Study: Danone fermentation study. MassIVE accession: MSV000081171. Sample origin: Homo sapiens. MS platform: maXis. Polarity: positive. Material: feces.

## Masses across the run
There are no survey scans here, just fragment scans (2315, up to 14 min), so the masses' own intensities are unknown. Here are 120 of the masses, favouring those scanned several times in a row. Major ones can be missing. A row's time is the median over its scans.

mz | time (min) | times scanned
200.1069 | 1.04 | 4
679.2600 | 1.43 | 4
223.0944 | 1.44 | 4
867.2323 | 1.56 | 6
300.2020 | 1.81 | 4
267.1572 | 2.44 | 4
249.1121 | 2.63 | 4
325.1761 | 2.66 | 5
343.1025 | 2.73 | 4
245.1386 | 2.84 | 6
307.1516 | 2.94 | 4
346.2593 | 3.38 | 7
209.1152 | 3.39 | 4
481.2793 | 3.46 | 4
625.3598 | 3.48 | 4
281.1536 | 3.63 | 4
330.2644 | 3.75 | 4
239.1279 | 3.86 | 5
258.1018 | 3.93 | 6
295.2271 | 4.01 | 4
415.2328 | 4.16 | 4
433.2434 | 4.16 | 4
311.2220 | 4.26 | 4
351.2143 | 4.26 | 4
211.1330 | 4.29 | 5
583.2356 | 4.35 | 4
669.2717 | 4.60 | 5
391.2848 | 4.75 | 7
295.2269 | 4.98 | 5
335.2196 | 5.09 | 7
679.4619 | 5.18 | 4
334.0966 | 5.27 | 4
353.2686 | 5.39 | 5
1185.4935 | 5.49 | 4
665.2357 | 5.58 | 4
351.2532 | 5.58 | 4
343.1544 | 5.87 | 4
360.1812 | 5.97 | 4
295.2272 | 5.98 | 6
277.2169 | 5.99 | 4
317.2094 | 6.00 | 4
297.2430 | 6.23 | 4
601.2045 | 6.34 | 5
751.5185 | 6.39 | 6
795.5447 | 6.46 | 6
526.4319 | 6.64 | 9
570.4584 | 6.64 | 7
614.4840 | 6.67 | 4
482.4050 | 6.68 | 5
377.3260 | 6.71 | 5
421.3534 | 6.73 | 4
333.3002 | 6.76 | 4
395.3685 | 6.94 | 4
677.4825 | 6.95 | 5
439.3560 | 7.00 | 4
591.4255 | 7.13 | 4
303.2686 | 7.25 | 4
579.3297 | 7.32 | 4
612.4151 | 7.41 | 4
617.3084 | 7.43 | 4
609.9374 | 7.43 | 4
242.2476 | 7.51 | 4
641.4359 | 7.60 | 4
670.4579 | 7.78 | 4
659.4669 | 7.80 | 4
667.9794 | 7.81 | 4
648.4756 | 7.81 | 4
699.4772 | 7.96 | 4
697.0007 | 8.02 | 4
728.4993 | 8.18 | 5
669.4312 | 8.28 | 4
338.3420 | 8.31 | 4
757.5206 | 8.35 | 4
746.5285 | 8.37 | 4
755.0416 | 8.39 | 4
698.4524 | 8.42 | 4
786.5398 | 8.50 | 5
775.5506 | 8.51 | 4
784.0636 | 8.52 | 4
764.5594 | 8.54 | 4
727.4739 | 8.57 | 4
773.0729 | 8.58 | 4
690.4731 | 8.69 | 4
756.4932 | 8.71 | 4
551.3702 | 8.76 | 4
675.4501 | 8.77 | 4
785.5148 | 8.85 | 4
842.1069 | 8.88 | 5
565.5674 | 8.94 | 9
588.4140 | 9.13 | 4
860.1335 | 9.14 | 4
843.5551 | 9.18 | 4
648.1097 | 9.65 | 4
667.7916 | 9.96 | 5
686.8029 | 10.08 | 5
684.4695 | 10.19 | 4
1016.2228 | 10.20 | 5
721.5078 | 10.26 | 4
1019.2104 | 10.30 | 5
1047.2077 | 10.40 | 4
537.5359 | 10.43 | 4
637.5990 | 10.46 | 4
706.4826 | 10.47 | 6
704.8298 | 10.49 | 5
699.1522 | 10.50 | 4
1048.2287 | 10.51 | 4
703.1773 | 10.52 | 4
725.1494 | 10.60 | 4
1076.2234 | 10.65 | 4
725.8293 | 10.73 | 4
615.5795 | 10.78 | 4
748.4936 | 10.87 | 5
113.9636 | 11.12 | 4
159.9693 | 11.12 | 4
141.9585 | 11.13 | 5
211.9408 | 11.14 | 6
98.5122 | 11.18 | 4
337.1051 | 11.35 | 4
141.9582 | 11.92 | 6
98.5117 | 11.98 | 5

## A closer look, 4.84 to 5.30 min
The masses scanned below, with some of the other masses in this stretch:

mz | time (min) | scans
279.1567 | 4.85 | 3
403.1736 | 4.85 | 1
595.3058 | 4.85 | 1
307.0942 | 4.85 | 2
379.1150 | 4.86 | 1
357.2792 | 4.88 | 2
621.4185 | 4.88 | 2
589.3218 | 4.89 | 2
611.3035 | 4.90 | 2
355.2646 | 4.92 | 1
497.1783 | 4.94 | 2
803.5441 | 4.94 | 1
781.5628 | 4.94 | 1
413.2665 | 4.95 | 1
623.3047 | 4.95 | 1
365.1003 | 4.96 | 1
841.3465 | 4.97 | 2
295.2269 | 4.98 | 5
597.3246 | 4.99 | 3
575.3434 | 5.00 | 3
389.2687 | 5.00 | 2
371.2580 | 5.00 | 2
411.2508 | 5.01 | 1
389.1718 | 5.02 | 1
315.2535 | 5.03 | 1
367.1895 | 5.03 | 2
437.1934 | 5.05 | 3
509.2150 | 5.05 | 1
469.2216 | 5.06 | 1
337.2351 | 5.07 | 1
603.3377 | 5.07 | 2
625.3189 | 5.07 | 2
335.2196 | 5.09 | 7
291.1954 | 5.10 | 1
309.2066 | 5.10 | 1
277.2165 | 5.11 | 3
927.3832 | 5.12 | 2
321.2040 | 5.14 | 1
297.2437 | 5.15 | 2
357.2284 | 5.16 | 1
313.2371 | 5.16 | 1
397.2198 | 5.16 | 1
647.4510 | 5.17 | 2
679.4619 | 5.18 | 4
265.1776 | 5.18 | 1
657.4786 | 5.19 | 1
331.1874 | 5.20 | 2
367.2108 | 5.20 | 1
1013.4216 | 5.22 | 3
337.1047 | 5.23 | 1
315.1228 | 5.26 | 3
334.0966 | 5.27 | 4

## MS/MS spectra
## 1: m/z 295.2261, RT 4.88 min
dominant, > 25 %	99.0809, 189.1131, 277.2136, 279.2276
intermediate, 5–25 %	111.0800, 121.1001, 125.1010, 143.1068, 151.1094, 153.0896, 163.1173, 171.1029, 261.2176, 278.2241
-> Ion formula C18H31O3+; adduct and structure open.

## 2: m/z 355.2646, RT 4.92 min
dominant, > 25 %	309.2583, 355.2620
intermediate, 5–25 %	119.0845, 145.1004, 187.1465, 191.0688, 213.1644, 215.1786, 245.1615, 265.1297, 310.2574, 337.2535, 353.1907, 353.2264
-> Best ion formula, uncertain: C24H35O2+. Possibly formed in the source. Estimated probability 0.57.
Assigned peaks:
119.0845 C9H11+
145.1004 C11H13+
213.1644 C16H21+
215.1786 C16H23+
309.2583 C23H33+ (loss of CH2O2)
337.2535 C24H33O+ (loss of H2O)
355.2620 C24H35O2+ precursor

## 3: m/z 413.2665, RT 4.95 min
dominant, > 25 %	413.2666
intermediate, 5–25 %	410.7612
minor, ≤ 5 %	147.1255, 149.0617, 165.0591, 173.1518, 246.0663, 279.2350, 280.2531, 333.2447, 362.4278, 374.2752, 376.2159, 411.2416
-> Best ion formula, uncertain: C24H38NaO4+. A better scan would help confirm this.

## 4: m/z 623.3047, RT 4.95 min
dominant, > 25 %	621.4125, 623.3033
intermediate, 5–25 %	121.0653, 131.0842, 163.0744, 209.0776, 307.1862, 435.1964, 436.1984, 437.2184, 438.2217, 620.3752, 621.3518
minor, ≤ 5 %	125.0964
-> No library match. Formula: undetermined. By mass alone: 125.0964 C8H13O+, 121.0653 C8H9O+.

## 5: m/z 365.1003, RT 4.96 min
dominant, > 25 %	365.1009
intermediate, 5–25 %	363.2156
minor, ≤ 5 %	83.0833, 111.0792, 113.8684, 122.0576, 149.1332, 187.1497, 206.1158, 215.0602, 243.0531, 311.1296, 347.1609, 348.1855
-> Best ion formula, uncertain: C19H18NaO6+. A better scan would help confirm this.

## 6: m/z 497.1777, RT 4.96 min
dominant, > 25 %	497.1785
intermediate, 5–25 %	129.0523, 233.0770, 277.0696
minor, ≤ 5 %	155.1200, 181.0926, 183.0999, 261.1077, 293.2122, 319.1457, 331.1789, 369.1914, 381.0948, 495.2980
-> Best ion formula, uncertain: C25H30NaO9+. A better scan would help confirm this.

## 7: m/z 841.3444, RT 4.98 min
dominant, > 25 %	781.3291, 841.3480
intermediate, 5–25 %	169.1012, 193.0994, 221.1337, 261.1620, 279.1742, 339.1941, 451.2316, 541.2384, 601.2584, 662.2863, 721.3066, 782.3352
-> Best ion formula, uncertain: C38H58NaO19+. A better scan would help confirm this. Estimated probability 0.81.
Assigned peaks:
169.1012 C13H13+
221.1337 C17H17+
279.1742 C20H23O+
541.2384 C28H38NaO9+
601.2584 C30H42NaO11+
841.3480 C38H58NaO19+ precursor

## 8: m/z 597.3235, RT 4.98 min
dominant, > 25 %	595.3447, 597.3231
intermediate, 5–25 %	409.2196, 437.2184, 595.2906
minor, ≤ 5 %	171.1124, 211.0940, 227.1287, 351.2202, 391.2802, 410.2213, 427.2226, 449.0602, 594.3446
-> Ion formula C29H50NaO11+; adduct and structure open. A better scan would help confirm this.

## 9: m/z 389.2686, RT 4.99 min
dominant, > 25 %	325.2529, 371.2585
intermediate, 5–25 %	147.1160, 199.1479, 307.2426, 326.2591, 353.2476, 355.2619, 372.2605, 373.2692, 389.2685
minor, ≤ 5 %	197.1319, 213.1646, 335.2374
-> Tentatively 3,12-Diketocholanic acid, CC(CCC(=O)O)C1CCC2C3CCC4CC(=O)CCC4(C)C3CC(=O)C12C or a related isomer (C24H36O4, [M+H]+). Estimated probability 0.51. Likely class: Steroids and steroid derivatives.
Structure candidates for C24H36O4 [M+H]+, most likely first:
3,12-Diketocholanic acid, CC(CCC(=O)O)C1CCC2C3CCC4CC(=O)CCC4(C)C3CC(=O)C12C (0.32)
7,12-Dioxo-5beta-cholan-24-oic acid, CC(CCC(=O)O)C1CCC2C3C(=O)CC4CCCCC4(C)C3CC(=O)C12C (0.05)
other (0.63)
Assigned peaks:
147.1160 C11H15+
197.1319 C15H17+
199.1479 C15H19+
213.1646 C16H21+
307.2426 C23H31+
325.2529 C23H33O+ (loss of CH2O2 + H2O)
335.2374 C24H31O+ (loss of 3 H2O)
353.2476 C24H33O2+ (loss of 2 H2O)
371.2585 C24H35O3+ (loss of H2O)
389.2685 C24H37O4+ precursor

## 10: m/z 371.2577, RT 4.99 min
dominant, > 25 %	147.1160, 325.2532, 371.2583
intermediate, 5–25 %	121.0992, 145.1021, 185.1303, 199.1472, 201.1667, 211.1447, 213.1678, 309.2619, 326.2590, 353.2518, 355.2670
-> Comes out with scan 9, and together they fit one molecule, C24H36O4, as [M+H]+ there and [M+H-H2O]+ here. That would make the ion C24H35O3+.
Assigned peaks:
145.1021 C11H13+
147.1160 C11H15+
199.1472 C15H19+
325.2532 C23H33O+ (loss of CH2O2)
371.2583 C24H35O3+ precursor

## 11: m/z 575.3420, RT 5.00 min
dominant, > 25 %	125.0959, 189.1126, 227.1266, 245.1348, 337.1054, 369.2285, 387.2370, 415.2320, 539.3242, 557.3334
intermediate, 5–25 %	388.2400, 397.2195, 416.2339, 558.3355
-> Best ion formula, uncertain: C29H51O11+.
Assigned peaks:
125.0959 C8H13O+
189.1126 C9H17O4+
227.1266 C12H19O4+
369.2285 C20H33O6+
387.2370 C20H35O7+
415.2320 C21H35O8+
539.3242 C29H47O9+ (loss of 2 H2O)
557.3334 C29H49O10+ (loss of H2O)

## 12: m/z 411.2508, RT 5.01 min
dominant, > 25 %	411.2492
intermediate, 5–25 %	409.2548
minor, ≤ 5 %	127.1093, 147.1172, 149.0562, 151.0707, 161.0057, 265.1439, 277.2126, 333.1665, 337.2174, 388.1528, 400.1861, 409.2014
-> Elutes with scan 9, and the two masses fit one molecule, C24H36O4, as [M+H]+ there and [M+Na]+ here. The ion is then C24H36NaO4+.

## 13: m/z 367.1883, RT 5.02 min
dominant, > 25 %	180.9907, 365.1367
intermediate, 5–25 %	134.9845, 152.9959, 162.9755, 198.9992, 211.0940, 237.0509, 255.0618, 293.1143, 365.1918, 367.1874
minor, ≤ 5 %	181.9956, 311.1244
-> Best ion formula, uncertain: C16H32O7P+. A better scan would help confirm this.

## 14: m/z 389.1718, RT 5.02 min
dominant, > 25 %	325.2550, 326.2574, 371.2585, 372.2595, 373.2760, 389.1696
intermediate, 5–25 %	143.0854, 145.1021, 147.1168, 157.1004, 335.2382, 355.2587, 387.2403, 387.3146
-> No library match. Formula: undetermined. By mass alone: 157.1004 C12H13+, 147.1168 C11H15+, 143.0854 C11H11+.

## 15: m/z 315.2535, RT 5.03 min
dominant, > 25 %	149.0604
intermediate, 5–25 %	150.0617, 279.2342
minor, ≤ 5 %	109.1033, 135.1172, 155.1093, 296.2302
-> Best ion formula, uncertain: C18H35O4+. A better scan would help confirm this.

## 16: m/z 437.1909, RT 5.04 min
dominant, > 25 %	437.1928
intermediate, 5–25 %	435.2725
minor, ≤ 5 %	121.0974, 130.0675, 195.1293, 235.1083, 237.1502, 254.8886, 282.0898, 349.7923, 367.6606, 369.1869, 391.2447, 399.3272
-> Best ion formula, uncertain: C24H30NaO6+. A better scan would help confirm this.

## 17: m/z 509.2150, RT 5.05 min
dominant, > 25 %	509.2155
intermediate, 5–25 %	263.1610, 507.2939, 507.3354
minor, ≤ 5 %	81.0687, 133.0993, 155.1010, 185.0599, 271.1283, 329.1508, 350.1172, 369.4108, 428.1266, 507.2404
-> Best ion formula, uncertain: C27H34NaO8+.

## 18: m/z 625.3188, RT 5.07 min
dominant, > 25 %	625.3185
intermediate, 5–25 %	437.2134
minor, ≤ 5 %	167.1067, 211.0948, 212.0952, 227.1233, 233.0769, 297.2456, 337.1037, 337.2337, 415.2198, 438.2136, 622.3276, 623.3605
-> Best ion formula, uncertain: C30H50NaO12+. A better scan would help confirm this. Estimated probability 0.80.
Structure candidates for C30H50O12 [M+Na]+, most likely first:
CC(CC(=O)O)OC1OC(COC(=O)C(C)(C)C)C(OC(=O)C(C)(C)C)C(OC(=O)C(C)(C)C)C1OC(=O)C(C)(C)C (0.14)
other (0.86)
Assigned peaks:
167.1067 C10H15O2+
211.0948 C9H16NaO4+
337.2337 C18H34NaO4+
437.2134 C21H34NaO8+
625.3185 C30H50NaO12+ precursor

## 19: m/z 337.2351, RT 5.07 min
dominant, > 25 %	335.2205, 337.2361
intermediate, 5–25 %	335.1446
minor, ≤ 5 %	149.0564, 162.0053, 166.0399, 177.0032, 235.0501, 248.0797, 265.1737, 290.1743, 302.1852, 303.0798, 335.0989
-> Best ion formula, uncertain: C18H34NaO4+. A better scan would help confirm this.

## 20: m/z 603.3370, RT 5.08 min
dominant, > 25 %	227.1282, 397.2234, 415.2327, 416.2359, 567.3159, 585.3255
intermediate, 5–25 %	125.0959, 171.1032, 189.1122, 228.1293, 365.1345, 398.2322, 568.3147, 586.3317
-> Best ion formula, uncertain: C30H51O12+.
Assigned peaks:
125.0959 C8H13O+
189.1122 C9H17O4+
227.1282 C12H19O4+
397.2234 C21H33O7+
415.2327 C21H35O8+
567.3159 C30H47O10+ (loss of 2 H2O)
585.3255 C30H49O11+ (loss of H2O)

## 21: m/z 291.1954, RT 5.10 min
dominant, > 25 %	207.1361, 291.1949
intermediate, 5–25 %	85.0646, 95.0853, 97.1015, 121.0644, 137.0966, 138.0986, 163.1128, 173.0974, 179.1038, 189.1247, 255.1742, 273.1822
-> Ion formula C18H27O3+; adduct and structure open.

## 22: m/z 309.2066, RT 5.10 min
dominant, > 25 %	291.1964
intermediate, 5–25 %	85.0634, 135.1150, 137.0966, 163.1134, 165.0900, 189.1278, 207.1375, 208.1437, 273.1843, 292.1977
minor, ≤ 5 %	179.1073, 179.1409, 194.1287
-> Likely formula C18H28O4 ([M+H]+, ion C18H29O4+). Estimated probability 0.77.
Assigned peaks:
137.0966 C9H13O+
165.0900 C10H13O2+
179.1073 C11H15O2+
189.1278 C13H17O+
207.1375 C13H19O2+
273.1843 C18H25O2+ (loss of 2 H2O)
291.1964 C18H27O3+ (loss of H2O)

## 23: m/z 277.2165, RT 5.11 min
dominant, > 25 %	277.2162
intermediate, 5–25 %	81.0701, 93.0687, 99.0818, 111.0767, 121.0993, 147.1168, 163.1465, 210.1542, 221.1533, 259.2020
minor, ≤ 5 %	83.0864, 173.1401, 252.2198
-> Best ion formula, uncertain: C18H29O2+.

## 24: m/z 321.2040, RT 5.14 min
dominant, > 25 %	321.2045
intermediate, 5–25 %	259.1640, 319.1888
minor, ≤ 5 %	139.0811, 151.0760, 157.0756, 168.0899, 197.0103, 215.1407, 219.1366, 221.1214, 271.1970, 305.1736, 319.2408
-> Ion formula C17H30NaO4+; adduct and structure open. Another ion of the same compound would help confirm this.

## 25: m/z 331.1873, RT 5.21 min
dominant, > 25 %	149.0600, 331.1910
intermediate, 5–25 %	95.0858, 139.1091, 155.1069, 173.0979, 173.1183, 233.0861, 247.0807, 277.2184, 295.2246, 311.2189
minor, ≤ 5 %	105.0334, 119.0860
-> Best ion formula, uncertain: C18H28NaO4+. Estimated probability 0.73.
Structure candidates for C18H28O4 [M+Na]+, most likely first:
5-O-Methylembelin, CCCCCCCCCCCC1=C(O)C(=O)C=C(OC)C1=O (0.10)
2-(2-heptoxyethoxy)ethyl benzoate, CCCCCCCOCCOCCOC(=O)c1ccccc1 (0.03)
other (0.87)
Assigned peaks:
95.0858 C7H11+
105.0334 C7H5O+
119.0860 C9H11+
139.1091 C7H16NaO+
149.0600 C9H9O2+
155.1069 C9H15O2+
331.1910 C18H28NaO4+ precursor

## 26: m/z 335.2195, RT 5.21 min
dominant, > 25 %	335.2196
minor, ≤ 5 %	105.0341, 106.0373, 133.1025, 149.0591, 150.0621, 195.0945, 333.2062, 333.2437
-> Best ion formula, uncertain: C18H32NaO4+.

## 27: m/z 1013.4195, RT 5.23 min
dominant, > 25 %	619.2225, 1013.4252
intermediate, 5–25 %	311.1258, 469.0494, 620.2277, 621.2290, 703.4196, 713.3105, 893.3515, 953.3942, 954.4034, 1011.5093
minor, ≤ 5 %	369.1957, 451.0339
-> Best ion formula, uncertain: C46H70NaO23+. A better scan would help confirm this. Estimated probability 0.80.
Assigned peaks:
311.1258 C17H20NaO4+
953.3942 C44H66NaO21+ (loss of C2H4O2)
1013.4252 C46H70NaO23+ precursor

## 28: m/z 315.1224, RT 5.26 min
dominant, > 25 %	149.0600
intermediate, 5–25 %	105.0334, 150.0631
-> [M+H]+ of C18H18O5; best candidate, uncertain: Diethylene glycol dibenzoate, O=C(OCCOCCOC(=O)c1ccccc1)c1ccccc1. Estimated probability 0.62.
Structure candidates for C18H18O5 [M+H]+, most likely first:
Diethylene glycol dibenzoate, O=C(OCCOCCOC(=O)c1ccccc1)c1ccccc1 (0.62)
other (0.38)
Assigned peaks:
105.0334 C7H5O+
149.0600 C9H9O2+

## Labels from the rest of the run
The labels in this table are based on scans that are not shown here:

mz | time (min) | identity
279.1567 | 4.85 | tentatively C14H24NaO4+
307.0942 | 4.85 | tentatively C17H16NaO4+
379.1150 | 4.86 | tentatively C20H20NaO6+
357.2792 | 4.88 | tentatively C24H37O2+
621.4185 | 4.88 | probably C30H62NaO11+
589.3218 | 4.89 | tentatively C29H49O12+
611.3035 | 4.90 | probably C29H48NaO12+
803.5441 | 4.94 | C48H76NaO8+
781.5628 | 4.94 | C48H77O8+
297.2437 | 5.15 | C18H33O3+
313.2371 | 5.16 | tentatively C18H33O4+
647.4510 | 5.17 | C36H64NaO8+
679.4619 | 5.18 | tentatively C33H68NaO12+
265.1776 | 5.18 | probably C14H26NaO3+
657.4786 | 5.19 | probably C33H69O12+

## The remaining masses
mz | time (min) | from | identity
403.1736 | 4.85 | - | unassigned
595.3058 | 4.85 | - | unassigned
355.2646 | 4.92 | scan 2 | tentatively C24H35O2+
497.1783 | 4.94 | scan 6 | tentatively C25H30NaO9+
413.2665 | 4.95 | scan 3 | tentatively C24H38NaO4+
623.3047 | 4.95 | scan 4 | unassigned
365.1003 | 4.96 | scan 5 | tentatively C19H18NaO6+
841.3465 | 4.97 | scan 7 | tentatively C38H58NaO19+
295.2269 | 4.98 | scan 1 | probably C18H31O3+
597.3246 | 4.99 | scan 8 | probably C29H50NaO11+
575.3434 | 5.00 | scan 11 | tentatively C29H51O11+
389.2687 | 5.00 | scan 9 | tentatively 3,12-Diketocholanic acid or an isomer, C24H36O4 [M+H]+
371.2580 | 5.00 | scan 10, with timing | probably [M+H-H2O]+ of the molecule that gives 389.2687 (tentatively 3,12-Diketocholanic acid or an isomer)
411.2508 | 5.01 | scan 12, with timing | probably [M+Na]+ of the molecule that gives 389.2687 (tentatively 3,12-Diketocholanic acid or an isomer)
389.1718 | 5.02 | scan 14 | unassigned
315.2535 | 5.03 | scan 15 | tentatively C18H35O4+
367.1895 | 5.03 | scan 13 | tentatively C16H32O7P+
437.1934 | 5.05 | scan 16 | tentatively C24H30NaO6+
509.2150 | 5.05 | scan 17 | tentatively C27H34NaO8+
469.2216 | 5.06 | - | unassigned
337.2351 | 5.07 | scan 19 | tentatively C18H34NaO4+
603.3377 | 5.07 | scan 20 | tentatively C30H51O12+
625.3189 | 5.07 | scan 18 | tentatively C30H50NaO12+
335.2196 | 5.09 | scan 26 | tentatively C18H32NaO4+
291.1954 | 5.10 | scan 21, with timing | probably [M+H-H2O]+ of the molecule that gives 309.2066 (C18H28O4)
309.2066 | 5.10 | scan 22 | probably C18H28O4 [M+H]+
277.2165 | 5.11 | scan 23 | tentatively C18H29O2+
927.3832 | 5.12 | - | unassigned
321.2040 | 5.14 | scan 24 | probably C17H30NaO4+
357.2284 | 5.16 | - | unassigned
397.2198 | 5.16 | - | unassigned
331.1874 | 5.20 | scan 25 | tentatively C18H28NaO4+
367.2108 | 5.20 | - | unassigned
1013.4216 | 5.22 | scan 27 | tentatively C46H70NaO23+
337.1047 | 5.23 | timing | probably [M+Na]+ of the molecule that gives 315.1228 (tentatively Diethylene glycol dibenzoate), usually a lab contaminant
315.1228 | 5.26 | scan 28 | tentatively Diethylene glycol dibenzoate, C18H18O5 [M+H]+, usually a lab contaminant
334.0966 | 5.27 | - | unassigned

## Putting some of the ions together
- At 5.00 min, 3 masses probably come from one molecule, tentatively 3,12-Diketocholanic acid or an isomer (C24H36O4): 389.2687 [M+H]+, 411.2508 [M+Na]+ and 371.2580 [M+H-H2O]+.
- At 5.10 min, 2 masses probably come from one molecule, C18H28O4: 309.2066 [M+H]+ and 291.1954 [M+H-H2O]+.
- At 5.26 min, 2 masses probably come from one molecule, tentatively Diethylene glycol dibenzoate (C18H18O5), usually a lab contaminant: 315.1228 [M+H]+ and 337.1047 [M+Na]+.